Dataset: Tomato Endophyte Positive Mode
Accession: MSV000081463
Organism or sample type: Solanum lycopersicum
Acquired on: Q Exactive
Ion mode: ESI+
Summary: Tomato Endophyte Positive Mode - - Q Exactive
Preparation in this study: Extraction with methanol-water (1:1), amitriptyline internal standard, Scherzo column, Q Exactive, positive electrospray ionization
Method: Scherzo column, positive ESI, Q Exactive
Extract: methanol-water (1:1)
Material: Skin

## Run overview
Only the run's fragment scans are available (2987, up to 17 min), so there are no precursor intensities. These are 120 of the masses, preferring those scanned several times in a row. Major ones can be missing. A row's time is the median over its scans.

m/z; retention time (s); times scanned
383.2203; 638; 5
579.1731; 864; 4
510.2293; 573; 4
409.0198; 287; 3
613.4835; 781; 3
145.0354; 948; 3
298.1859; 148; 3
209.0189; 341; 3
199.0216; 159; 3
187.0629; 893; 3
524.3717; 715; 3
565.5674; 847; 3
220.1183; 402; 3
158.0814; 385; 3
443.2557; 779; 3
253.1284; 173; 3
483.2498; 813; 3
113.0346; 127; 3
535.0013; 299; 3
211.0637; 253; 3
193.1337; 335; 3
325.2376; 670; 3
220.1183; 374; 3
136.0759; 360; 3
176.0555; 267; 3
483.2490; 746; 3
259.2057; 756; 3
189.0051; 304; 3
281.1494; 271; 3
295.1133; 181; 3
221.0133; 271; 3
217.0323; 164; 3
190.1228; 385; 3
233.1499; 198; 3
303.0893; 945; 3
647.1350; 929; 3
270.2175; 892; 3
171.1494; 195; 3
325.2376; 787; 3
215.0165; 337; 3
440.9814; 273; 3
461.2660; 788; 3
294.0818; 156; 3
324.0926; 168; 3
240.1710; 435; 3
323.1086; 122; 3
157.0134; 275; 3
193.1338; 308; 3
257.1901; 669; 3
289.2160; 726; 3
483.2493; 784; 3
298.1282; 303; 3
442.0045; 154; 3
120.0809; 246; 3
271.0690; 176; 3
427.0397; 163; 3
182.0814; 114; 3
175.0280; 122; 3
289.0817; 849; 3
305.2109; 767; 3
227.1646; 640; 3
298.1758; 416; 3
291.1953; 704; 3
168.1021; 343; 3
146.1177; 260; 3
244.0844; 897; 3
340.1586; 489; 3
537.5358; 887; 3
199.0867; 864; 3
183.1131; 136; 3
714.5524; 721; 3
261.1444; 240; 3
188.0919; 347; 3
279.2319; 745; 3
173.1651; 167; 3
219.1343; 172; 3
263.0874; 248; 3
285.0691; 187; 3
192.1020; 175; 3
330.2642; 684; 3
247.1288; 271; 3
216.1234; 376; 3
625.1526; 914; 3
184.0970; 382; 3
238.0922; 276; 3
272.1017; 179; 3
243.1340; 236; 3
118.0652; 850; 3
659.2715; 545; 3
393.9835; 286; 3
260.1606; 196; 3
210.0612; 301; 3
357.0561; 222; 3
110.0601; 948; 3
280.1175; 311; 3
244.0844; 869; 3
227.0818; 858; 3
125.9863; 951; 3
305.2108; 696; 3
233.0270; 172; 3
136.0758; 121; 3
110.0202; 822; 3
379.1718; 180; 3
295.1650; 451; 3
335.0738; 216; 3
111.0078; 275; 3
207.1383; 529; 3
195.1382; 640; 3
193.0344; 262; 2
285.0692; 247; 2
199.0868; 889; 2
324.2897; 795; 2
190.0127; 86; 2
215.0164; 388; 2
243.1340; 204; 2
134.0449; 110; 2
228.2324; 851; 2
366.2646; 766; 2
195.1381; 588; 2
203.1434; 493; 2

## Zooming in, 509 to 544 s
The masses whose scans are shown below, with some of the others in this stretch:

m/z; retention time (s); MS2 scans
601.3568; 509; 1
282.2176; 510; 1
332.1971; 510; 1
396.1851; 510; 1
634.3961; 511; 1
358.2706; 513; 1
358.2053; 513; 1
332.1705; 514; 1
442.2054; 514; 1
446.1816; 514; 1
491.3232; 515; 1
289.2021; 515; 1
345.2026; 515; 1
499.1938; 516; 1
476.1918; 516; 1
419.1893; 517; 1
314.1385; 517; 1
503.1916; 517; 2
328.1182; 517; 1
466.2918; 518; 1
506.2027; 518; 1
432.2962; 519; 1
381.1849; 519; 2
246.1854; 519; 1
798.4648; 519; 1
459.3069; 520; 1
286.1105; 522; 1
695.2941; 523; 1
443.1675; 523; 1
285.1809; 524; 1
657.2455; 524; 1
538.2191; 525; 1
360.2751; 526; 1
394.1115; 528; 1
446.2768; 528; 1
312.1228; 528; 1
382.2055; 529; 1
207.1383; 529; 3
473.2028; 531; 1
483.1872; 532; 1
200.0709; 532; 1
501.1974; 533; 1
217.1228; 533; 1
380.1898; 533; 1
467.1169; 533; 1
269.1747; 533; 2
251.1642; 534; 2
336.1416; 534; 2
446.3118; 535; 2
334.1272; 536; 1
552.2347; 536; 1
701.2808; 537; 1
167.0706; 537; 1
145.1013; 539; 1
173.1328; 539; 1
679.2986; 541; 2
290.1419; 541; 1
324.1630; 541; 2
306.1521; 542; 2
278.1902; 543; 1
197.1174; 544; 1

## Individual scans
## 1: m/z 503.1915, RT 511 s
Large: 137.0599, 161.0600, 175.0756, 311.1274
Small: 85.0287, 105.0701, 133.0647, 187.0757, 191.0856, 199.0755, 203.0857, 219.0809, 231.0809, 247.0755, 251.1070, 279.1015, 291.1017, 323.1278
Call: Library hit: Dehydrodiconiferyl alcohol 4-O-beta-D-glucopyranoside; C26H32O11; [M+H-H2O]+; COc1cc(C2Oc3c(OC)cc(C=CCO)cc3C2CO)ccc1OC1OC(CO)C(O)C(O)C1O. Stereochemistry is not determined. Belongs to 2-arylbenzofuran flavonoids.
Assigned peaks: 85.0287: C4H5O2+; 105.0701: C8H9+; 133.0647: C9H9O+; 137.0599: C8H9O2+; 161.0600: C10H9O2+; 175.0756: C11H11O2+; 187.0757: C12H11O2+; 191.0856: C15H11+; 199.0755: C13H11O2+; 203.0857: C16H11+; 219.0809: C16H11O+; 231.0809: C17H11O+; 247.0755: C17H11O2+; 251.1070: C17H15O2+; 279.1015: C18H15O3+; 291.1017: C19H15O3+; 311.1274: C19H19O4+; 323.1278: C20H19O4+

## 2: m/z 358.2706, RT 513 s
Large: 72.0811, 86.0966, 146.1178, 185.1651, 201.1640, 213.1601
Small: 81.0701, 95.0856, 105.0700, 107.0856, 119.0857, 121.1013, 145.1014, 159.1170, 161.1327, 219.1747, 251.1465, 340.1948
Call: Ion C18H36N3O4+, likely [M+H]+ of C18H35N3O4; structure open. Likely class: Polypeptides.
Assigned peaks: 72.0811: C4H10N+; 81.0701: C6H9+; 86.0966: C5H12N+; 95.0856: C7H11+; 105.0700: C8H9+; 107.0856: C8H11+; 119.0857: C9H11+; 121.1013: C9H13+; 145.1014: C11H13+; 146.1178: C7H16NO2+; 159.1170: C12H15+; 161.1327: C12H17+; 185.1651: C10H21N2O+; 201.1640: C15H21+; 213.1601: C11H21N2O2+; 219.1747: C15H23O+

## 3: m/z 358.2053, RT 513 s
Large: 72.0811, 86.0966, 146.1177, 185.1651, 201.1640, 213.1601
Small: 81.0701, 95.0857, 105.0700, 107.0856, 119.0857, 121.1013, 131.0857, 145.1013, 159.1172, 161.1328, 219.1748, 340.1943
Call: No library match. Formula: undetermined. Low-mass fragments fit 161.1328 C12H17+, 159.1172 C12H15+, 146.1177 C7H16NO2+, 145.1013 C11H13+, 121.1013 C9H13+, 119.0857 C9H11+, 107.0856 C8H11+, 105.0700 C8H9+, 95.0857 C7H11+, 86.0966 C5H12N+, 72.0811 C4H10N+. Possible markers: 86.0966 (leucine or isoleucine immonium).

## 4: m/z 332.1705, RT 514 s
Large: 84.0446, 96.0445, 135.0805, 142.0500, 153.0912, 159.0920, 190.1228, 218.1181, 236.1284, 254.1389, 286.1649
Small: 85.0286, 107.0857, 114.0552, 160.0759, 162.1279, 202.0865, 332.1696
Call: Ion C15H26NO7+, likely [M+H]+ of C15H25NO7; structure open. Likely class: Carboxylic acids and derivatives.
Assigned peaks: 84.0446: C4H6NO+; 85.0286: C4H5O2+; 96.0445: C5H6NO+; 107.0857: C8H11+; 114.0552: C5H8NO2+; 135.0805: C9H11O+; 142.0500: C6H8NO3+; 153.0912: C9H13O2+; 160.0759: C10H10NO+; 162.1279: C11H16N+; 190.1228: C12H16NO+; 202.0865: C12H12NO2+; 218.1181: C13H16NO2+; 236.1284: C13H18NO3+; 254.1389: C13H20NO4+ (loss of C2H6O3); 286.1649: C14H24NO5+ (loss of CH2O2); 332.1696: C15H26NO7+ precursor

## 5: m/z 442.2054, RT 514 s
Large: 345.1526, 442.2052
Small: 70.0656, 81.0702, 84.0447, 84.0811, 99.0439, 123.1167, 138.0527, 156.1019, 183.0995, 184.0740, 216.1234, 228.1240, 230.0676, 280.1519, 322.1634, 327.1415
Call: Ion C19H33NNaO9+, likely [M+Na]+ of C19H33NO9; structure open. Likely class: Fatty Acyls.
Assigned peaks: 70.0656: C4H8N+; 81.0702: C6H9+; 84.0811: C5H10N+; 123.1167: C9H15+; 138.0527: C5H9NNaO2+; 183.0995: C8H16NaO3+; 216.1234: C10H18NO4+; 228.1240: C11H18NO4+; 280.1519: C13H23NNaO4+; 327.1415: C14H24NaO7+; 345.1526: C14H26NaO8+ (loss of C5H7NO); 442.2052: C19H33NNaO9+ precursor

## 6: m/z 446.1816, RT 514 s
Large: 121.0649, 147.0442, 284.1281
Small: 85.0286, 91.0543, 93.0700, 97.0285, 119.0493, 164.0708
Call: The ion is C23H28NO8+. Likely class: Organooxygen compounds.
Assigned peaks: 85.0286: C4H5O2+; 119.0493: C8H7O+; 121.0649: C8H9O+; 147.0442: C9H7O2+; 284.1281: C17H18NO3+

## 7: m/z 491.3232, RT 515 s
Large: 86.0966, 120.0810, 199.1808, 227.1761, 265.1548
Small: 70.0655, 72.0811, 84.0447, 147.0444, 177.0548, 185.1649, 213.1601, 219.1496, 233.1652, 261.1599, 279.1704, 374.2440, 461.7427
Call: Ion C26H43N4O5+, likely [M+H]+ of C26H42N4O5; structure open. Likely class: Polypeptides.
Candidates for C26H42N4O5 [M+H]+, with the chance of each: CC(C)CC(N)C(=O)NC(CC(C)C)C(=O)NC(C(=O)NC(Cc1ccccc1)C(=O)O)C(C)C, p=12%; CCC(C)C(NC(=O)C(N)CC(C)C)C(=O)NC(C(=O)NC(Cc1ccccc1)C(=O)O)C(C)C (in silico), p=3%; other, p=85%
Assigned peaks: 70.0655: C4H8N+; 72.0811: C4H10N+; 86.0966: C5H12N+; 120.0810: C8H10N+; 177.0548: C10H9O3+; 185.1649: C10H21N2O+; 199.1808: C11H23N2O+; 213.1601: C11H21N2O2+; 219.1496: C13H19N2O+; 227.1761: C12H23N2O2+; 233.1652: C14H21N2O+; 261.1599: C15H21N2O2+; 265.1548: C14H21N2O3+; 279.1704: C15H23N2O3+

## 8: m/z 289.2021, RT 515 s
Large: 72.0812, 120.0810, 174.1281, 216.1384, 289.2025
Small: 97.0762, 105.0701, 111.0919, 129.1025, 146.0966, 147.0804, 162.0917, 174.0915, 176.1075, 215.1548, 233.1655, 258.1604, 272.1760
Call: Formula C16H24N4O ([M+H]+), rings plus double bonds: 7. No structure assigned.
Assigned peaks: 72.0812: C4H10N+; 97.0762: C5H9N2+; 105.0701: C8H9+; 111.0919: C6H11N2+; 120.0810: C8H10N+; 129.1025: C6H13N2O+; 146.0966: C10H12N+; 147.0804: C10H11O+; 162.0917: C10H12NO+; 174.0915: C11H12NO+; 174.1281: C12H16N+; 176.1075: C11H14NO+; 215.1548: C14H19N2+ (loss of C2H6N2O); 216.1384: C14H18NO+ (loss of C2H7N3); 233.1655: C14H21N2O+ (loss of C2H4N2); 258.1604: C15H20N3O+ (loss of CH5N); 272.1760: C16H22N3O+ (loss of NH3); 289.2025: C16H25N4O+ precursor

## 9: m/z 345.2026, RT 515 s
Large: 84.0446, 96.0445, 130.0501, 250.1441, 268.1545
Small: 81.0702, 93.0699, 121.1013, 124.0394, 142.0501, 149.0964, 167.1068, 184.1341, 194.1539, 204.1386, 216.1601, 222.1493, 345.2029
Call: Ion C16H29N2O6+, likely [M+H]+ of C16H28N2O6; structure open. Likely class: Carboxylic acids and derivatives.
Assigned peaks: 84.0446: C4H6NO+; 96.0445: C5H6NO+; 121.1013: C9H13+; 124.0394: C6H6NO2+; 130.0501: C5H8NO3+; 149.0964: C10H13O+; 204.1386: C13H18NO+; 222.1493: C13H20NO2+; 250.1441: C14H20NO3+; 268.1545: C14H22NO4+ (loss of C2H7NO2); 345.2029: C16H29N2O6+ precursor

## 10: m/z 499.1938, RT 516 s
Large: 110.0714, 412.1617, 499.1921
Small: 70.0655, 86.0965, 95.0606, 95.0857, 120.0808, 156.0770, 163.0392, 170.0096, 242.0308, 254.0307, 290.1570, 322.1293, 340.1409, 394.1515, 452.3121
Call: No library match. Formula: undetermined. Low-mass fragments fit 156.0770 C6H10N3O2+, 120.0808 C8H10N+, 110.0714 C5H8N3+, 95.0857 C7H11+, 95.0606 C5H7N2+, 86.0965 C5H12N+, 70.0655 C4H8N+. Possible markers: 110.0714 (histidine immonium).

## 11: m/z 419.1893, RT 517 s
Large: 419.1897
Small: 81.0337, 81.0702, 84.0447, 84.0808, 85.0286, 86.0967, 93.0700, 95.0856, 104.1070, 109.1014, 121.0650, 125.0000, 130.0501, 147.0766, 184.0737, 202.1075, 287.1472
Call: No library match. Formula: undetermined. Precursor loses C5H8O4 to 287.1472. Low-mass fragments fit 147.0766 C5H11N2O3+, 130.0501 C5H8NO3+, 121.0650 C8H9O+, 109.1014 C8H13+, 104.1070 C5H14NO+, 95.0856 C7H11+, 93.0700 C7H9+, 86.0967 C5H12N+, 85.0286 C4H5O2+, 84.0808 C5H10N+, 84.0447 C4H6NO+, 81.0702 C6H9+, 81.0337 C5H5O+. Possible markers: 104.1070 (choline), 84.0808 (lysine or pipecolate immonium), 84.0447 (glutamate or glutamine fragment).

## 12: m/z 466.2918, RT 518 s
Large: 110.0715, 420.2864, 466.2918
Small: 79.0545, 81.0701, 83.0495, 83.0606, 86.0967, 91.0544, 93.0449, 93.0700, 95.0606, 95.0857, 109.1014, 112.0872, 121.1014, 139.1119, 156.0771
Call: Tentative composition C24H40N3O6+.
Assigned peaks: 79.0545: C6H7+; 81.0701: C6H9+; 83.0495: C5H7O+; 83.0606: C4H7N2+; 86.0967: C5H12N+; 93.0449: C5H5N2+; 93.0700: C7H9+; 95.0606: C5H7N2+; 95.0857: C7H11+; 109.1014: C8H13+; 110.0715: C5H8N3+; 112.0872: C5H10N3+; 139.1119: C9H15O+; 156.0771: C6H10N3O2+; 420.2864: C23H38N3O4+ (loss of CH2O2); 466.2918: C24H40N3O6+ precursor

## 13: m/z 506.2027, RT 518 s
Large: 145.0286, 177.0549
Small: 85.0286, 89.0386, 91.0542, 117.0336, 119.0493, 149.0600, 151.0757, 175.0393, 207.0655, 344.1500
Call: Ion C25H32NO10+, likely [M+H]+ of C25H31NO10; structure open. Likely class: Organooxygen compounds.
Candidates for C25H31NO10 [M+H]+, with the chance of each: Cimicifugamide, COc1cc(CCNC(=O)C=Cc2ccc(OC3OC(CO)C(O)C(O)C3O)c(OC)c2)ccc1O, p=28%; COc1cc(C=CC(=O)NCCc2ccc(OC3OC(CO)C(O)C(O)C3O)c(OC)c2)ccc1O (in silico), p=13%; other, p=59%
Assigned peaks: 117.0336: C8H5O+; 145.0286: C9H5O2+; 177.0549: C10H9O3+; 344.1500: C19H22NO5+

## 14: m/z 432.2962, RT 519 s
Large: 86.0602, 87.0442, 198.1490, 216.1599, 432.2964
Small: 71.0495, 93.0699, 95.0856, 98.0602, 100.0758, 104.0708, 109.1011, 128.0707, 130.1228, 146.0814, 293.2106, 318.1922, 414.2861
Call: Tentative composition C22H42NO7+.
Assigned peaks: 86.0602: C4H8NO+; 87.0442: C4H7O2+; 95.0856: C7H11+; 98.0602: C5H8NO+; 128.0707: C6H10NO2+; 130.1228: C7H16NO+; 146.0814: C6H12NO3+; 198.1490: C11H20NO2+; 216.1599: C11H22NO3+; 414.2861: C22H40NO6+ (loss of H2O); 432.2964: C22H42NO7+ precursor

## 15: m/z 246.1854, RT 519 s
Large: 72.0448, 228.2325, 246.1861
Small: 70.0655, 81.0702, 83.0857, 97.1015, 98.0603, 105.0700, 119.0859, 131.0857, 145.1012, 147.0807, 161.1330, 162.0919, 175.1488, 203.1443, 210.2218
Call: Tentative composition C16H24NO+.

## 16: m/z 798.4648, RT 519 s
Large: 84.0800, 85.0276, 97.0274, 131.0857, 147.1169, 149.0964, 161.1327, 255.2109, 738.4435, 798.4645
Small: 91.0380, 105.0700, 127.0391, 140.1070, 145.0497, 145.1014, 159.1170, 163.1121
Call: Ion C41H68NO14+, likely [M+H]+ of C41H67NO14; structure open.
Assigned peaks: 84.0800: C5H10N+; 85.0276: C4H5O2+; 105.0700: C8H9+; 127.0391: C6H7O3+; 131.0857: C10H11+; 140.1070: C8H14NO+; 145.0497: C6H9O4+; 145.1014: C11H13+; 147.1169: C11H15+; 149.0964: C10H13O+; 159.1170: C12H15+; 161.1327: C12H17+; 163.1121: C11H15O+; 255.2109: C19H27+; 738.4435: C39H64NO12+ (loss of C2H4O2); 798.4645: C41H68NO14+ precursor

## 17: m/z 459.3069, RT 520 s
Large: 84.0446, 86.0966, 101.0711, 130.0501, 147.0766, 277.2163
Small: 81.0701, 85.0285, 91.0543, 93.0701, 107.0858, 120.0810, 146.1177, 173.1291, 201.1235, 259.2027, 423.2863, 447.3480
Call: Ion C23H43N2O7+, likely [M+H]+ of C23H42N2O7; structure open. Likely class: Carboxylic acids and derivatives.
Assigned peaks: 81.0701: C6H9+; 84.0446: C4H6NO+; 86.0966: C5H12N+; 93.0701: C7H9+; 101.0711: C4H9N2O+; 107.0858: C8H11+; 120.0810: C8H10N+; 130.0501: C5H8NO3+; 146.1177: C7H16NO2+; 147.0766: C5H11N2O3+; 173.1291: C8H17N2O2+; 201.1235: C9H17N2O3+; 259.2027: C13H27N2O3+; 277.2163: C18H29O2+; 423.2863: C23H39N2O5+ (loss of 2 H2O)

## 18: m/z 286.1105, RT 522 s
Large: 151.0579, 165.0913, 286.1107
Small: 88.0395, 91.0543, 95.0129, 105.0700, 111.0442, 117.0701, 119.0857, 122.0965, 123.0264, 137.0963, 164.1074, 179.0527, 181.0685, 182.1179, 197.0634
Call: Tentative composition C13H20NO4S+.
Assigned peaks: 88.0395: C3H6NO2+; 91.0543: C7H7+; 95.0129: C5H3O2+; 105.0700: C8H9+; 111.0442: C6H7O2+; 117.0701: C9H9+; 119.0857: C9H11+; 122.0965: C8H12N+; 123.0264: C7H7S+; 137.0963: C9H13O+; 151.0579: C9H11S+; 164.1074: C10H14NO+; 165.0913: C10H13O2+; 179.0527: C10H11OS+; 181.0685: C10H13OS+; 182.1179: C10H16NO2+; 197.0634: C10H13O2S+ (loss of C3H7NO2); 286.1107: C13H20NO4S+ precursor

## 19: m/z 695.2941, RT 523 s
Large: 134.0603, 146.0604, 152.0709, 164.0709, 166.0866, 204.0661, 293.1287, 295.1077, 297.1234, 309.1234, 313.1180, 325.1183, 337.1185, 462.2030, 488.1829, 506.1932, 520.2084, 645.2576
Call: Ion C35H43N4O11+, likely [M+H]+ of C35H42N4O11; structure open. Likely class: Tetrapyrroles and derivatives.
Assigned peaks: 134.0603: C8H8NO+; 146.0604: C9H8NO+; 152.0709: C8H10NO2+; 164.0709: C9H10NO2+; 166.0866: C9H12NO2+; 204.0661: C11H10NO3+; 293.1287: C18H17N2O2+; 295.1077: C17H15N2O3+; 297.1234: C17H17N2O3+; 309.1234: C18H17N2O3+; 313.1180: C17H17N2O4+; 325.1183: C18H17N2O4+; 337.1185: C19H17N2O4+; 462.2030: C26H28N3O5+; 488.1829: C27H26N3O6+; 506.1932: C27H28N3O7+; 520.2084: C28H30N3O7+; 645.2576: C34H37N4O9+

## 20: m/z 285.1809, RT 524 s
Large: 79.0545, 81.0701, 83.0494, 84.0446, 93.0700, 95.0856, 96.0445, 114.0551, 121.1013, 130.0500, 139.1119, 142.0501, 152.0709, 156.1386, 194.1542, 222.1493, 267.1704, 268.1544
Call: Ion C14H25N2O4+, likely [M+H]+ of C14H24N2O4; structure open. Likely class: Carboxylic acids and derivatives.
Candidates for C14H24N2O4 [M+H]+, with the chance of each: CCCCCC=CC(=O)CNC(CCC(N)=O)C(=O)O (in silico), p=12%; other, p=88%
Assigned peaks: 79.0545: C6H7+; 81.0701: C6H9+; 83.0494: C5H7O+; 84.0446: C4H6NO+; 93.0700: C7H9+; 95.0856: C7H11+; 96.0445: C5H6NO+; 114.0551: C5H8NO2+; 121.1013: C9H13+; 130.0500: C5H8NO3+; 139.1119: C9H15O+; 142.0501: C6H8NO3+; 152.0709: C8H10NO2+; 156.1386: C9H18NO+; 194.1542: C12H20NO+ (loss of C2H5NO3); 222.1493: C13H20NO2+ (loss of CH5NO2); 267.1704: C14H23N2O3+ (loss of H2O); 268.1544: C14H22NO4+ (loss of NH3)

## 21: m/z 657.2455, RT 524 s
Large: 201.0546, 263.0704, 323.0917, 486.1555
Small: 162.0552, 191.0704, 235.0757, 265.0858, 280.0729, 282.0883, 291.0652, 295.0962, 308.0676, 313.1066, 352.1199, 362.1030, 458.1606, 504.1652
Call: Ion C36H37N2O10+, likely [M+H]+ of C36H36N2O10; structure open.
Candidates for C36H36N2O10 [M+H]+, with the chance of each: COc1cc(C2c3cc(O)c(OC)cc3C=C(C(=O)NCC(O)c3ccc(O)cc3)C2C(=O)NCC(O)c2ccc(O)cc2)ccc1O (in silico), p=9%; COc1cc(C2Oc3c(OC)cc(C=CC(=O)NCC(O)c4ccc(O)cc4)cc3C2C(=O)NCC(O)c2ccc(O)cc2)ccc1O (in silico), p=4%; other, p=87%
Assigned peaks: 162.0552: C9H8NO2+; 201.0546: C12H9O3+; 235.0757: C16H11O2+; 263.0704: C17H11O3+; 291.0652: C18H11O4+; 313.1066: C18H17O5+; 323.0917: C19H15O5+; 362.1030: C21H16NO5+; 458.1606: C27H24NO6+; 486.1555: C28H24NO7+

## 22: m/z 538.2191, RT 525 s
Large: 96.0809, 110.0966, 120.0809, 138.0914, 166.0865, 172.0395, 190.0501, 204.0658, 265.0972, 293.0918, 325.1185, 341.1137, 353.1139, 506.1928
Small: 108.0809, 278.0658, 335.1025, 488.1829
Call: Ion C28H32N3O8+, likely [M+H]+ of C28H31N3O8; structure open.
Assigned peaks: 96.0809: C6H10N+; 108.0809: C7H10N+; 110.0966: C7H12N+; 120.0809: C8H10N+; 138.0914: C8H12NO+; 166.0865: C9H12NO2+; 172.0395: C10H6NO2+; 190.0501: C10H8NO3+; 204.0658: C11H10NO3+; 265.0972: C16H13N2O2+; 278.0658: C13H12NO6+; 293.0918: C17H13N2O3+; 325.1185: C18H17N2O4+; 335.1025: C19H15N2O4+; 341.1137: C18H17N2O5+; 353.1139: C19H17N2O5+; 488.1829: C27H26N3O6+; 506.1928: C27H28N3O7+ (loss of CH4O)

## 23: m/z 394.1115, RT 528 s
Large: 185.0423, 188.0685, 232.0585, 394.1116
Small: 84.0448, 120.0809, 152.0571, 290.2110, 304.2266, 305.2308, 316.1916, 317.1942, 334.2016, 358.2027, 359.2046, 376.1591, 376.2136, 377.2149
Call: Ion C16H21NNaO9+, likely [M+Na]+ of C16H21NO9; structure open.
Candidates for C16H21NO9 [M+Na]+, with the chance of each: O=C(NC(Cc1ccccc1)C(=O)O)OC1OC(CO)C(O)C(O)C1O, p=45%; other, p=55%
Assigned peaks: 120.0809: C8H10N+; 185.0423: C6H10NaO5+; 188.0685: C9H11NNaO2+; 232.0585: C10H11NNaO4+; 394.1116: C16H21NNaO9+ precursor

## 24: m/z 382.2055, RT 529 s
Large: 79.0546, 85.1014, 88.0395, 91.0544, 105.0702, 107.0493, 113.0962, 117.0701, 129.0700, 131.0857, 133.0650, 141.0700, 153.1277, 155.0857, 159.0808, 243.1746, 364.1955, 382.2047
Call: Tentative composition C20H32NO4S+.
Assigned peaks: 79.0546: C6H7+; 85.1014: C6H13+; 88.0395: C3H6NO2+; 91.0544: C7H7+; 105.0702: C8H9+; 107.0493: C7H7O+; 113.0962: C7H13O+; 117.0701: C9H9+; 129.0700: C10H9+; 131.0857: C10H11+; 133.0650: C9H9O+; 141.0700: C11H9+; 153.1277: C10H17O+; 155.0857: C12H11+; 159.0808: C11H11O+; 243.1746: C17H23O+; 364.1955: C20H30NO3S+ (loss of H2O); 382.2047: C20H32NO4S+ precursor

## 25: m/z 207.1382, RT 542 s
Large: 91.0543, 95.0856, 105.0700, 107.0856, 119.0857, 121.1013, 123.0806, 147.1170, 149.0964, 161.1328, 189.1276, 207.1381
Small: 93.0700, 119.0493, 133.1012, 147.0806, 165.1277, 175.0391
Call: The ion is C13H19O2+.
Candidates for C13H18O2 [M+H]+, with the chance of each: 4-Oxo-b-ionone, CC(=O)C=CC1=C(C)C(=O)CCC1(C)C, p=8%; 3,5,5-trimethyl-4-[(E)-3-oxobut-1-enyl]cyclohex-2-en-1-one, CC(=O)C=CC1C(C)=CC(=O)CC1(C)C, p=5%; other, p=87%
Assigned peaks: 91.0543: C7H7+; 93.0700: C7H9+; 95.0856: C7H11+; 105.0700: C8H9+; 107.0856: C8H11+; 119.0493: C8H7O+ (loss of C5H12O); 119.0857: C9H11+ (loss of C4H8O2); 121.1013: C9H13+ (loss of C4H6O2); 123.0806: C8H11O+ (loss of C5H8O); 133.1012: C10H13+ (loss of C3H6O2); 147.0806: C10H11O+ (loss of C3H8O); 147.1170: C11H15+ (loss of C2H4O2); 149.0964: C10H13O+ (loss of C3H6O); 161.1328: C12H17+ (loss of CH2O2); 165.1277: C11H17O+ (loss of C2H2O); 189.1276: C13H17O+ (loss of H2O); 207.1381: C13H19O2+ precursor

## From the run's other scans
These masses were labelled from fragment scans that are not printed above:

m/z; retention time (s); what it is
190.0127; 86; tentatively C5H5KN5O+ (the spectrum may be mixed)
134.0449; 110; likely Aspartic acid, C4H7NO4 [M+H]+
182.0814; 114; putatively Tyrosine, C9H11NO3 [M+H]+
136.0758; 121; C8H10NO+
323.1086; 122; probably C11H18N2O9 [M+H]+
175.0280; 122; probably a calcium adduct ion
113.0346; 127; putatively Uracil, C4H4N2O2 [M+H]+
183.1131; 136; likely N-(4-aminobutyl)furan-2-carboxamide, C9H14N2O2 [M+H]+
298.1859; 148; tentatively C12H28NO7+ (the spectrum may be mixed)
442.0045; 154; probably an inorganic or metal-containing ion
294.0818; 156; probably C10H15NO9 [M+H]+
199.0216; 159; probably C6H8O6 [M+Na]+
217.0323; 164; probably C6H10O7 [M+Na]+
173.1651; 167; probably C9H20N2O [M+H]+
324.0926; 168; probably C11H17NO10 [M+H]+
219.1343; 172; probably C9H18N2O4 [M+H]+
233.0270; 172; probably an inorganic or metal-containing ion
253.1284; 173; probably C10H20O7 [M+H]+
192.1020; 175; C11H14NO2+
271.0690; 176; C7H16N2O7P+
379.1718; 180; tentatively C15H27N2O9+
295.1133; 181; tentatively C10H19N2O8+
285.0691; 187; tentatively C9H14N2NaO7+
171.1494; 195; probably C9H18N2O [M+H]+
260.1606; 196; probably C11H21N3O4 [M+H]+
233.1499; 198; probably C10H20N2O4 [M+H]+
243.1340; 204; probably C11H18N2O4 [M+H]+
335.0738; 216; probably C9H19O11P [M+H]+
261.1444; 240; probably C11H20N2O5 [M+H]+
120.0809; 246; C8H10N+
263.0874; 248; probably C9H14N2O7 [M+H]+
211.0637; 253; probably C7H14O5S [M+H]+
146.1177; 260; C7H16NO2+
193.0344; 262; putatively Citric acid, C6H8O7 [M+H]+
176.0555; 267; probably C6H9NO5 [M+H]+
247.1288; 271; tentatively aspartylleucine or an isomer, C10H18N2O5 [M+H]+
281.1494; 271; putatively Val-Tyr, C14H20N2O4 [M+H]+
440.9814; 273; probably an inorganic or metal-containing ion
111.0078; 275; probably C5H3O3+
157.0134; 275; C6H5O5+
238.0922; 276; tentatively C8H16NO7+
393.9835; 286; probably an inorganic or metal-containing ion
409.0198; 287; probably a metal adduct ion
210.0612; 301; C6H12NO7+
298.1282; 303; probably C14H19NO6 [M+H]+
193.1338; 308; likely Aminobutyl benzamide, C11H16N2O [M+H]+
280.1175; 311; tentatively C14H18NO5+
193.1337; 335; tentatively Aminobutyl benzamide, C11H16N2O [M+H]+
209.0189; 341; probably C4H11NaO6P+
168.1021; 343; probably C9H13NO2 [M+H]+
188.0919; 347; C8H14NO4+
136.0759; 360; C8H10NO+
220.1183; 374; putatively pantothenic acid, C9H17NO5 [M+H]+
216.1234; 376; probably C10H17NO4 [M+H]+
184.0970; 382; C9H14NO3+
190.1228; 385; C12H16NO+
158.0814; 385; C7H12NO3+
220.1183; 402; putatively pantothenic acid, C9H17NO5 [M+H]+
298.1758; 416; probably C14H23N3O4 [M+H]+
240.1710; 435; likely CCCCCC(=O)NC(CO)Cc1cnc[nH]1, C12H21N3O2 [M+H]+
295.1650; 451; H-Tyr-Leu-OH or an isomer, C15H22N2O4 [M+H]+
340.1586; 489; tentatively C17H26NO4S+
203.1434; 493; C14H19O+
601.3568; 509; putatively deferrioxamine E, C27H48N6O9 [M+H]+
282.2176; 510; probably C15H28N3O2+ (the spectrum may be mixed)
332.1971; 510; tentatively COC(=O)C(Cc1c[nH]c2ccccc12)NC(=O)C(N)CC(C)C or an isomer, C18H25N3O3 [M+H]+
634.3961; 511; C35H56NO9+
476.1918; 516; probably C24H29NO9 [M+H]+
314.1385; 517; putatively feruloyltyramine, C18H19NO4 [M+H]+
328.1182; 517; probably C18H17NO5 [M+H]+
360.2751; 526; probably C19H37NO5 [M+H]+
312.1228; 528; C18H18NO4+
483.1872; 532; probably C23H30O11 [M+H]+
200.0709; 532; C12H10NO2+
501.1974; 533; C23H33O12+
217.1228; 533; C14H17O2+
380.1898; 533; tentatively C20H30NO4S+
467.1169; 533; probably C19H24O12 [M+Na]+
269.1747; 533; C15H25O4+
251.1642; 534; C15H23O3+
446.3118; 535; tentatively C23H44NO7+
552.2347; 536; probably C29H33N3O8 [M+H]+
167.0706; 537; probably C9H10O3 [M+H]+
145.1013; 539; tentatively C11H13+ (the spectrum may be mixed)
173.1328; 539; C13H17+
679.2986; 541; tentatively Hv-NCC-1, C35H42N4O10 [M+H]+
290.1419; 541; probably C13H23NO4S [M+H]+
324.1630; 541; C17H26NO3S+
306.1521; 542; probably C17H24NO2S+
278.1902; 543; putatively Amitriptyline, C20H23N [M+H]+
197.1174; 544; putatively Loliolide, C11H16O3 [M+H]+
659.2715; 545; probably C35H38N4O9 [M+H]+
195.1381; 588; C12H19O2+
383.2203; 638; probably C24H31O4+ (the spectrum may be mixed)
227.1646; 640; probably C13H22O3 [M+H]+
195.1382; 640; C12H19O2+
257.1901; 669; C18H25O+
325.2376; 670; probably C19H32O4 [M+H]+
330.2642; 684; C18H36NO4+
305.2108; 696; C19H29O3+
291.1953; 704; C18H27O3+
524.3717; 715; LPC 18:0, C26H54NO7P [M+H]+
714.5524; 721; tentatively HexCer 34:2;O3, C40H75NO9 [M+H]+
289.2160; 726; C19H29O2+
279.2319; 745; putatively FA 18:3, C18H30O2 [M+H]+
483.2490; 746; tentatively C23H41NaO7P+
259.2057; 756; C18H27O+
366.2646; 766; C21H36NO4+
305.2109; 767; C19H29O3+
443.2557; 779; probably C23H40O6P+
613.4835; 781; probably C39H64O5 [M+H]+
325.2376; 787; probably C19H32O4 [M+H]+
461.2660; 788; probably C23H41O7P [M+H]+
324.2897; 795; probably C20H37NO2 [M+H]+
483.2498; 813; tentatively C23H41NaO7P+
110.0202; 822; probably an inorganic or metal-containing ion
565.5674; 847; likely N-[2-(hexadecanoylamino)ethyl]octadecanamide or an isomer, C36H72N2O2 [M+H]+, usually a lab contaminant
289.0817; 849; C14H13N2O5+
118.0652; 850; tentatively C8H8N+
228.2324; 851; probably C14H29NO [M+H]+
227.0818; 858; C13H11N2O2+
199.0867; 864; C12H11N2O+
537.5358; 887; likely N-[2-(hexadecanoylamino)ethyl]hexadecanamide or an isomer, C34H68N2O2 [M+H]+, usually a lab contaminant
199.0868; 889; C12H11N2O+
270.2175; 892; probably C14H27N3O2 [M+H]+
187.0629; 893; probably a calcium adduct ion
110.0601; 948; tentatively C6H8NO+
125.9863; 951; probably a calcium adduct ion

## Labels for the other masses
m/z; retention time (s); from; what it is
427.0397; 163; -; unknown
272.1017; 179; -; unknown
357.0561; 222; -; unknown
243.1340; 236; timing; probably [M+H-H2O]+ of the molecule that gives 261.1444 (C11H20N2O5)
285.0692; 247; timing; probably [M+Na]+ of the molecule that gives 263.0874 (C9H14N2O7)
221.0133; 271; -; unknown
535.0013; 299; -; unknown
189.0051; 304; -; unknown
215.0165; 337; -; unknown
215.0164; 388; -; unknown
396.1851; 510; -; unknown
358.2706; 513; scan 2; probably C18H35N3O4 [M+H]+
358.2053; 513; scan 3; unknown
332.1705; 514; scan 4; probably C15H25NO7 [M+H]+
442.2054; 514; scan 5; probably C19H33NO9 [M+Na]+
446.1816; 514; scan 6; C23H28NO8+
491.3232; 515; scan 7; probably C26H42N4O5 [M+H]+
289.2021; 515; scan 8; probably C16H24N4O [M+H]+
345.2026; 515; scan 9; probably C16H28N2O6 [M+H]+
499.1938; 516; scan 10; unknown
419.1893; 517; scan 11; unknown
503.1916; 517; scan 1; putatively Dehydrodiconiferyl alcohol 4-O-beta-D-glucopyranoside or an isomer, C26H32O11 [M+H-H2O]+
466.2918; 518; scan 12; tentatively C24H40N3O6+
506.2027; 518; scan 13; probably C25H31NO10 [M+H]+
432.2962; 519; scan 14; tentatively C22H42NO7+
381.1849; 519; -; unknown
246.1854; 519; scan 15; tentatively C16H24NO+
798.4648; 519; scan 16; probably C41H67NO14 [M+H]+
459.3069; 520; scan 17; probably C23H42N2O7 [M+H]+
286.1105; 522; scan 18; tentatively C13H20NO4S+
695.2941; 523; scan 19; probably C35H42N4O11 [M+H]+
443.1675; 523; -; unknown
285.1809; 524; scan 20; probably C14H24N2O4 [M+H]+
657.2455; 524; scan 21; probably C36H36N2O10 [M+H]+
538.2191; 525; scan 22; probably C28H31N3O8 [M+H]+
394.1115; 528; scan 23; probably C16H21NO9 [M+Na]+
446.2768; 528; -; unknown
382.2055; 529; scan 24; tentatively C20H32NO4S+
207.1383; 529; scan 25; C13H19O2+
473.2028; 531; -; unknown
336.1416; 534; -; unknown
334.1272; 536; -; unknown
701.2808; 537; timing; probably [M+Na]+ of the molecule that gives 679.2986 (tentatively Hv-NCC-1)
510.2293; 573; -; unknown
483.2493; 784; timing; probably [M+Na]+ of the molecule that gives 461.2660 (C23H41O7P)
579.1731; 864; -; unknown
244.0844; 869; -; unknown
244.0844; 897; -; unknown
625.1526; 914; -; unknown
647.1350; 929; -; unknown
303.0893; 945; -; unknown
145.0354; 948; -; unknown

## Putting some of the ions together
- At 240 s, 2 masses probably come from one molecule, C11H20N2O5: 261.1444 [M+H]+ and 243.1340 [M+H-H2O]+.
- At 248 s, 2 masses probably come from one molecule, C9H14N2O7: 263.0874 [M+H]+ and 285.0692 [M+Na]+.
- At 541 s, 2 masses probably come from one molecule, tentatively Hv-NCC-1 (C35H42N4O10): 679.2986 [M+H]+ and 701.2808 [M+Na]+.
- At 788 s, 2 masses probably come from one molecule, C23H41O7P: 461.2660 [M+H]+ and 483.2493 [M+Na]+.